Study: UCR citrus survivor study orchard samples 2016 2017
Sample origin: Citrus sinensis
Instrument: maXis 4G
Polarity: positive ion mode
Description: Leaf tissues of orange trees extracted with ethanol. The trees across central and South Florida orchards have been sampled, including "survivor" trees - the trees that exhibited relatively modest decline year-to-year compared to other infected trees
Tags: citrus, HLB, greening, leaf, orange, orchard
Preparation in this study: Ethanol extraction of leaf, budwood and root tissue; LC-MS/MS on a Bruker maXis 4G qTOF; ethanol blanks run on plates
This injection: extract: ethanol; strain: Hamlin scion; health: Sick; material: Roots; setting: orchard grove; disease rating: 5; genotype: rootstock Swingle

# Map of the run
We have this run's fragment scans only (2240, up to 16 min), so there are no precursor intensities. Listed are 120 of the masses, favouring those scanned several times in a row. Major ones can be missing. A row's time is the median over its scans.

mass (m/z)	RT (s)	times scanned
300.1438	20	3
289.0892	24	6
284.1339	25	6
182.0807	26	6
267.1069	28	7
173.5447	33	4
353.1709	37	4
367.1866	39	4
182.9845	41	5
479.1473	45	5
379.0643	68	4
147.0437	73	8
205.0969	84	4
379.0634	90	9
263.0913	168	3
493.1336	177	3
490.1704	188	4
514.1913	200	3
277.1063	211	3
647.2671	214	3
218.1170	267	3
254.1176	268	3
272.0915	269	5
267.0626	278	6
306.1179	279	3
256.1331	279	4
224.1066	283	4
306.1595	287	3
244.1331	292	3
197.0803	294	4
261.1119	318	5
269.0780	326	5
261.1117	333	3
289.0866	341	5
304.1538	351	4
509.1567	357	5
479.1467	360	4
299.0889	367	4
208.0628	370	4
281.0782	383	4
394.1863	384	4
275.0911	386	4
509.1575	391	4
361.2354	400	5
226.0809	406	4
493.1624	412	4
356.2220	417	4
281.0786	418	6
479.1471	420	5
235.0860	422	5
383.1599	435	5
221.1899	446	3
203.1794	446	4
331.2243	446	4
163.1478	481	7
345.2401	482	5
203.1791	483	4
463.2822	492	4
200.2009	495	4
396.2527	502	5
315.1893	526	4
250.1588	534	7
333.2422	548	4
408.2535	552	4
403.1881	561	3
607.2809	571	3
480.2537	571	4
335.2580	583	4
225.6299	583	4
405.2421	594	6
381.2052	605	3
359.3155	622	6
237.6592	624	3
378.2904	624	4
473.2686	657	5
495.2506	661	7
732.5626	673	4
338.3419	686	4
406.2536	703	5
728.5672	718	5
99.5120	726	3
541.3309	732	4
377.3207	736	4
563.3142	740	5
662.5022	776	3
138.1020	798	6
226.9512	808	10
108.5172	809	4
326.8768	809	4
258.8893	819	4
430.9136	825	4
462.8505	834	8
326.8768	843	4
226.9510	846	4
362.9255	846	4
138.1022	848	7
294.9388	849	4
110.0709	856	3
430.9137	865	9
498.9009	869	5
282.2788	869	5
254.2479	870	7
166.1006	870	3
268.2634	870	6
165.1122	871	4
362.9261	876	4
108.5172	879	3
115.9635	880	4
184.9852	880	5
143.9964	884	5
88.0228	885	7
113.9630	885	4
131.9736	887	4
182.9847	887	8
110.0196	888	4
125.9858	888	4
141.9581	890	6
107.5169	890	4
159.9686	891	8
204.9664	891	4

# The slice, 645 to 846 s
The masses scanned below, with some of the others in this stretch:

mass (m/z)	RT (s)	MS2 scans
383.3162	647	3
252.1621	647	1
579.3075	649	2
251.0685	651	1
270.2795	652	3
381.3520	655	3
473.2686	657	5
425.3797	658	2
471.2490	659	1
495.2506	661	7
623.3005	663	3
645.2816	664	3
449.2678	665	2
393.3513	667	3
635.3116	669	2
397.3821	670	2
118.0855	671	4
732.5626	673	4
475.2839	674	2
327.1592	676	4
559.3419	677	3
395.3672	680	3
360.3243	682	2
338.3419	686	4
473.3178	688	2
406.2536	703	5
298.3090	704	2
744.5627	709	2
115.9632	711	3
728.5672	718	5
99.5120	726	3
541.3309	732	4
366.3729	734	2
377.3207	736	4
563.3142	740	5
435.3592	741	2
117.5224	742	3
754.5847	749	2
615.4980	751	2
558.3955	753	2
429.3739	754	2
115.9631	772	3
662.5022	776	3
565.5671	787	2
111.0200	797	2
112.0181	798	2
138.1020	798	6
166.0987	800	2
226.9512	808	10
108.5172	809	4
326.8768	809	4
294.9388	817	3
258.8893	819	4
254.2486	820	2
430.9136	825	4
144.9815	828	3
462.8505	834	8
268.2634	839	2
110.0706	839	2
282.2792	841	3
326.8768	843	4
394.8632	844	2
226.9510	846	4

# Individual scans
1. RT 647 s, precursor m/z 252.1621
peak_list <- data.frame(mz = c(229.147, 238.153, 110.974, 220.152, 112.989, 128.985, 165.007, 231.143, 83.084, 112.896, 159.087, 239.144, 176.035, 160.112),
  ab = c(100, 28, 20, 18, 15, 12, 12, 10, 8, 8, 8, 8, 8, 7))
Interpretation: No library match. Formula: undetermined.

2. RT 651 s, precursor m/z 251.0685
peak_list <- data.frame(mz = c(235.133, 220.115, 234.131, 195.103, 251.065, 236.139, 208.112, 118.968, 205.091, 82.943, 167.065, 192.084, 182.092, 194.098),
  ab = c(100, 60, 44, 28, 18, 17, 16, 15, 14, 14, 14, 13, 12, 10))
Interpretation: The ion is C14H12NaO3+. This ion alone may not settle the call.

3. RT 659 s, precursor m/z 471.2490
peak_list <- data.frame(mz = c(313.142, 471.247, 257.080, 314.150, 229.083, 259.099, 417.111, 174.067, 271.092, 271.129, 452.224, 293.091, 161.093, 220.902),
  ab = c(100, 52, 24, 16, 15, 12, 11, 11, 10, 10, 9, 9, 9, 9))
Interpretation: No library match. Candidate ion formulas, none certain: C26H35N2O6+, score 0.16.

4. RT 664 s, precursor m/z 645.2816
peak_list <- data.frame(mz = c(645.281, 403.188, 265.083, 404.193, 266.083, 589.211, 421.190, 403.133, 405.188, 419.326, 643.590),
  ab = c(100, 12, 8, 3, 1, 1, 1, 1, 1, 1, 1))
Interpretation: Likely formula C39H42O7 ([M+Na]+, ion C39H42NaO7+). This ion alone may not settle the call.
Fragment ions: 265.083 = C15H14NaO3+; 645.281 = C39H42NaO7+ (precursor)

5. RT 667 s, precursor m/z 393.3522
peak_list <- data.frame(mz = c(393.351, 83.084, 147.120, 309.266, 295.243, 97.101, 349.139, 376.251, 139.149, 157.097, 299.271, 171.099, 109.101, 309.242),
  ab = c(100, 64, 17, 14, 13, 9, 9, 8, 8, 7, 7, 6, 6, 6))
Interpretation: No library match. Candidate ion formulas, none certain: C29H45+, score 0.63. Under C29H45+: fragments: 299.271 C22H35+, 295.243 C22H31+, 109.101 C8H13+, 97.101 C7H13+, 83.084 C6H11+.

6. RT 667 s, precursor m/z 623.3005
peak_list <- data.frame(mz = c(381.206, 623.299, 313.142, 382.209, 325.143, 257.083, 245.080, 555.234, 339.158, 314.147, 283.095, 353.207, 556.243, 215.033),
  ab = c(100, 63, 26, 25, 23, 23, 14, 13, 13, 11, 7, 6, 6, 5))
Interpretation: Appears at about the same time as scan 4, and together they fit one molecule, C39H42O7, as [M+Na]+ there and [M+H]+ here. That would make the ion C39H43O7+.
Fragment ions: 215.033 = C12H7O4+; 245.080 = C14H13O4+; 283.095 = C17H15O4+; 313.142 = C19H21O4+; 325.143 = C20H21O4+; 339.158 = C21H23O4+; 353.207 = C23H29O3+; 381.206 = C24H29O4+; 555.234 = C34H35O7+ loss of C5H8; 623.299 = C39H43O7+ (precursor)

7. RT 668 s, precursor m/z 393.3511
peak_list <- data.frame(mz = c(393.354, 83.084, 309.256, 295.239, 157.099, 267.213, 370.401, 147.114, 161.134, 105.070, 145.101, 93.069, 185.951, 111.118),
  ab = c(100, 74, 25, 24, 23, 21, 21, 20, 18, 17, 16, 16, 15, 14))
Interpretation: Best ion formula, uncertain: C29H45+.

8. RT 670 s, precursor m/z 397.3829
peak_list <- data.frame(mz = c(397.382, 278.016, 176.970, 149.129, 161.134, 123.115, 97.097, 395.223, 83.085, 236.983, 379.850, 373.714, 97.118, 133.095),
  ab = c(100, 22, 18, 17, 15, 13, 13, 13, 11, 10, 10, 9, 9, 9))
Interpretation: Best ion formula, uncertain: C29H49+. This scan alone may not settle the call. Some main peaks are unassigned, so the spectrum may be mixed.

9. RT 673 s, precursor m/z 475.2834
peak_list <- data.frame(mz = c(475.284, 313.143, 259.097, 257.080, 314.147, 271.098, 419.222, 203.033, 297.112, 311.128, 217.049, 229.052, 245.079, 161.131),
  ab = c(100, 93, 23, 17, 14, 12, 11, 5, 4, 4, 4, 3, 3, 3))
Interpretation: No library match. Candidate ion formulas, none certain: C23H43N2O6S+, score 0.18. Losses from the precursor: C4H8 to 419.222.

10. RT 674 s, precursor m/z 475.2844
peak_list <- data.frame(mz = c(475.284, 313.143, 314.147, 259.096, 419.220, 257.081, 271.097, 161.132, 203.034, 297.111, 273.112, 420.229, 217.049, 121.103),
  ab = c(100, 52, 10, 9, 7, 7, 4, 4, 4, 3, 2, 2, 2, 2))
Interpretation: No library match. Candidate ion formulas, none certain: C23H43N2O6S+, score 0.12. Losses from the precursor: C4H8 to 419.220.

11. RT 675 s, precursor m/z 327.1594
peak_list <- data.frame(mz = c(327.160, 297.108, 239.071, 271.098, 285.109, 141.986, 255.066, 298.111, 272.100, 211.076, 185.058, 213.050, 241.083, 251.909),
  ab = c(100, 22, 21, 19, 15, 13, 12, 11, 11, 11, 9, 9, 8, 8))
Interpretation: The ion is C20H23O4+.

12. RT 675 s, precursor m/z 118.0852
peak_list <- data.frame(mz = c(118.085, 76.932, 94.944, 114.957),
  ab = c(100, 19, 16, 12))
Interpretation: The ion is C5H12NO2+. This scan alone may not settle the call.

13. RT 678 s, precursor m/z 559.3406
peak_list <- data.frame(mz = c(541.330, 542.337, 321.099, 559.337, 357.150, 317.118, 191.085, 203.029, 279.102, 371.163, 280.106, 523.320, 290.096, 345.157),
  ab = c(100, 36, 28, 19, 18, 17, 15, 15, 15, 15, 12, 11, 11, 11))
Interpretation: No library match. Formula: undetermined. Losses from the precursor: H2O to 541.330, 2 H2O to 523.320.

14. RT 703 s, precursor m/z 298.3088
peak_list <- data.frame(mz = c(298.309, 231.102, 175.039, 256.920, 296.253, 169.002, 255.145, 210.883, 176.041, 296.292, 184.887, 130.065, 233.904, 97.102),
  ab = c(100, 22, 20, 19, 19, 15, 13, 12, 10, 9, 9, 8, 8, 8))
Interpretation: Best ion formula, uncertain: C19H40NO+. This scan alone may not settle the call. Some main peaks are unassigned, so the spectrum may be mixed.

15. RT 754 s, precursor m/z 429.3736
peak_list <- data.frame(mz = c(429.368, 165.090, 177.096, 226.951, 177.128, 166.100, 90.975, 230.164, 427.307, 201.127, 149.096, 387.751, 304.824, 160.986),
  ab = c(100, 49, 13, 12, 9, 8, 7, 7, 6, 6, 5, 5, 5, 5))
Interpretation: The ion is C29H49O2+.
Fragment ions: 149.096 = C10H13O+; 165.090 = C10H13O2+; 177.128 = C12H17O+; 201.127 = C14H17O+; 429.368 = C29H49O2+ (precursor)

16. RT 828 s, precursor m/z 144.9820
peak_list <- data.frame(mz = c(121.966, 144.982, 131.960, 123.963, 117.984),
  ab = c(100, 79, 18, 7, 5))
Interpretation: Reads as inorganic or metal-containing ion.

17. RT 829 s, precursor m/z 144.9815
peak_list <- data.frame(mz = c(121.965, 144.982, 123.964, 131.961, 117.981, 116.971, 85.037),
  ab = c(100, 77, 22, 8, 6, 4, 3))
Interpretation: Reads as inorganic or metal-containing ion.

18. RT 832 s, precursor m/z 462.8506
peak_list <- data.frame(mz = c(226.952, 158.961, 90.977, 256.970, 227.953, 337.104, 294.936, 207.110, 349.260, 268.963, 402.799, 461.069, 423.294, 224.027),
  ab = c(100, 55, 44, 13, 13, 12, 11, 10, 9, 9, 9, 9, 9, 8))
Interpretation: Reads as inorganic or metal-containing ion.

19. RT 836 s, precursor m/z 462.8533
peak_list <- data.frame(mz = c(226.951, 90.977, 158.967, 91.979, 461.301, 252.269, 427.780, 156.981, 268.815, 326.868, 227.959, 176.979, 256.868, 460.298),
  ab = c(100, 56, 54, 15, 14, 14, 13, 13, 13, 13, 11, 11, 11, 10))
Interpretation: Best ion formula, uncertain: C17H7BrCl2KO4+. This scan alone may not settle the call. Some main peaks are unassigned, so the spectrum may be mixed.

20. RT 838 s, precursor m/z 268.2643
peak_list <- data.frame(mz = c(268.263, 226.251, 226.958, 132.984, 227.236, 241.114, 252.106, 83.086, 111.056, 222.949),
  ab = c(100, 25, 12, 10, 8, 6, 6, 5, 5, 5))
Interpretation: Best ion formula, uncertain: C17H34NO+. This scan alone may not settle the call.

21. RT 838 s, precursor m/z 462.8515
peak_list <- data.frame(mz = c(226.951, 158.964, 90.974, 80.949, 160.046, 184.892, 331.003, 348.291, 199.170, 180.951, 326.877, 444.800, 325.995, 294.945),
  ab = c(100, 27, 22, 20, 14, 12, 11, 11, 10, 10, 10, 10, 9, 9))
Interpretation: Best ion formula, uncertain: C17H7BrCl2KO4+. This scan alone may not settle the call. Some main peaks are unassigned, so the spectrum may be mixed.

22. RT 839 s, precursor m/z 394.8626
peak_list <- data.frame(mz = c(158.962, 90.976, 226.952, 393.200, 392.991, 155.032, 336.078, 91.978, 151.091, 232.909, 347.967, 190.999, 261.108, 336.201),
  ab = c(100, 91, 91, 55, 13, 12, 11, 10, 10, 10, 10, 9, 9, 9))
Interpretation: Reads as inorganic or metal-containing ion.

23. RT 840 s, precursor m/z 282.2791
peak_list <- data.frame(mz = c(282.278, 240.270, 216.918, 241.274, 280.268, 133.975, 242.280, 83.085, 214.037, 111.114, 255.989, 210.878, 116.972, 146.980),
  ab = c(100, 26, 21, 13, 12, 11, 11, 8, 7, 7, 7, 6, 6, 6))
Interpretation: Best ion formula, uncertain: C18H36NO+.

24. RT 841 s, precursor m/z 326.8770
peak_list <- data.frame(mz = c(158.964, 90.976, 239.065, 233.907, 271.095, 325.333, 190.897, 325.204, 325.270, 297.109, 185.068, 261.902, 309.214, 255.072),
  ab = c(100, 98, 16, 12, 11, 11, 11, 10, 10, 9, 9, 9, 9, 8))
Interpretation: Likely salt cluster ion: C2H6O6Cl2Na4K+. This scan alone may not settle the call.

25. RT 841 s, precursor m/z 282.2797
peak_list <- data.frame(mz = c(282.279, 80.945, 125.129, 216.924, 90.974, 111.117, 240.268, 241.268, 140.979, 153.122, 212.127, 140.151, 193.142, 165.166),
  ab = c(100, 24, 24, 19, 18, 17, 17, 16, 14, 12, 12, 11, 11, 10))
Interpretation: Best ion formula, uncertain: C18H36NO+. This scan alone may not settle the call. Some main peaks are unassigned, so the spectrum may be mixed.

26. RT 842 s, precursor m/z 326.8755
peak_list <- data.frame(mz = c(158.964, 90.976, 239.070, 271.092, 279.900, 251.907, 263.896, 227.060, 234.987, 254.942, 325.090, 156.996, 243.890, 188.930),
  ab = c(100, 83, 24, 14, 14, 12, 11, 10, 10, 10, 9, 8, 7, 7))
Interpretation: Reads as inorganic or metal-containing ion. This scan alone may not settle the call.

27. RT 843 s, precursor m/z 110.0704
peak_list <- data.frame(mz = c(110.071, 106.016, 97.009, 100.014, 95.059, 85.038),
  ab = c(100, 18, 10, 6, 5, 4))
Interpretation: The ion is C5H8N3+. This scan alone may not settle the call.

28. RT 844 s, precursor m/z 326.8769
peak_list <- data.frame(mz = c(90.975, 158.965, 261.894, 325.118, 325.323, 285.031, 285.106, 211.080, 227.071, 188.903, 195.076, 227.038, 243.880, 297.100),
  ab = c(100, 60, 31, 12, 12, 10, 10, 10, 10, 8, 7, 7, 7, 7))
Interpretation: Reads as inorganic or metal-containing ion. This scan alone may not settle the call.

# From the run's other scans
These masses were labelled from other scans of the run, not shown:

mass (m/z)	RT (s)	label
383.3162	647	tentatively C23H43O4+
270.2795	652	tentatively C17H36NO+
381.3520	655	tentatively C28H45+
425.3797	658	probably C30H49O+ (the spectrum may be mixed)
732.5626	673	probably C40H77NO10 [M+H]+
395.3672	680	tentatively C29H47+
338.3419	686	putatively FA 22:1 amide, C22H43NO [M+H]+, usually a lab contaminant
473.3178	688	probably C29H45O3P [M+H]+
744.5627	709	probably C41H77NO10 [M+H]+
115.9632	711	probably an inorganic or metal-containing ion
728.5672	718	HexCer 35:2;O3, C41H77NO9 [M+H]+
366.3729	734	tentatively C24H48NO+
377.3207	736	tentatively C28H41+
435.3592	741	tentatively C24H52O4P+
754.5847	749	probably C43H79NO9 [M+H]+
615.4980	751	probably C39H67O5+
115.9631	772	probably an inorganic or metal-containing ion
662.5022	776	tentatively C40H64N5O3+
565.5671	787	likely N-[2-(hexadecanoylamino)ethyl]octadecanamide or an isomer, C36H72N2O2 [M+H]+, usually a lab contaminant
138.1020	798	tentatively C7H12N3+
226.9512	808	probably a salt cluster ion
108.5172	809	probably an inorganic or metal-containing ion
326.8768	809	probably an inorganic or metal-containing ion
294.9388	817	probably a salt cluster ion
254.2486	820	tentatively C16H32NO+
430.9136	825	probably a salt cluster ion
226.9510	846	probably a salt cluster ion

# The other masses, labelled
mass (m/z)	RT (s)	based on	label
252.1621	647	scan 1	no label
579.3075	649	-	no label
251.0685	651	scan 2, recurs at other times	probably C14H12NaO3+ (perhaps background, or a peak's tail)
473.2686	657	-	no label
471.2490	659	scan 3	no label
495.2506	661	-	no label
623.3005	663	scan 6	probably C39H42O7 [M+H]+
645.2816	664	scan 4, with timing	probably [M+Na]+ of the molecule that gives 623.3005 (C39H42O7)
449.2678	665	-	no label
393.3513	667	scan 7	tentatively C29H45+
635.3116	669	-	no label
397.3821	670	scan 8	tentatively C29H49+ (the spectrum may be mixed)
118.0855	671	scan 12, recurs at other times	probably C5H12NO2+ (perhaps background, or a peak's tail)
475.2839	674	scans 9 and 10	no label
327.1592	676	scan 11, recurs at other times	probably C20H23O4+ (perhaps background, or a peak's tail)
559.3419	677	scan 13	no label
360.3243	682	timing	probably [M+Na]+ of the molecule that gives 338.3419 (putatively FA 22:1 amide), usually a lab contaminant
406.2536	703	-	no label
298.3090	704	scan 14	tentatively C19H40NO+ (the spectrum may be mixed)
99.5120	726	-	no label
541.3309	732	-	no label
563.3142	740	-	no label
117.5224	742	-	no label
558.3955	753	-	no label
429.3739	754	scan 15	C29H49O2+
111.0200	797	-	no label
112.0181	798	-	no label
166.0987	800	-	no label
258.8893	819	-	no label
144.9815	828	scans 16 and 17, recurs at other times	probably an inorganic or metal-containing ion (perhaps background, or a peak's tail)
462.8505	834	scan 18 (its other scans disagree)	probably an inorganic or metal-containing ion
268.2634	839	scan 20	tentatively C17H34NO+
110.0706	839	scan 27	probably C5H8N3+
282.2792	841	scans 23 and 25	tentatively C18H36NO+
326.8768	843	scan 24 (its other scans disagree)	probably a salt cluster ion
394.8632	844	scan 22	probably an inorganic or metal-containing ion

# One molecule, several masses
- At 663 s, 2 masses probably come from one molecule, C39H42O7: 623.3005 [M+H]+ and 645.2816 [M+Na]+.
- At 686 s, 2 masses probably come from one molecule, putatively FA 22:1 amide (C22H43NO), usually a lab contaminant: 338.3419 [M+H]+ and 360.3243 [M+Na]+.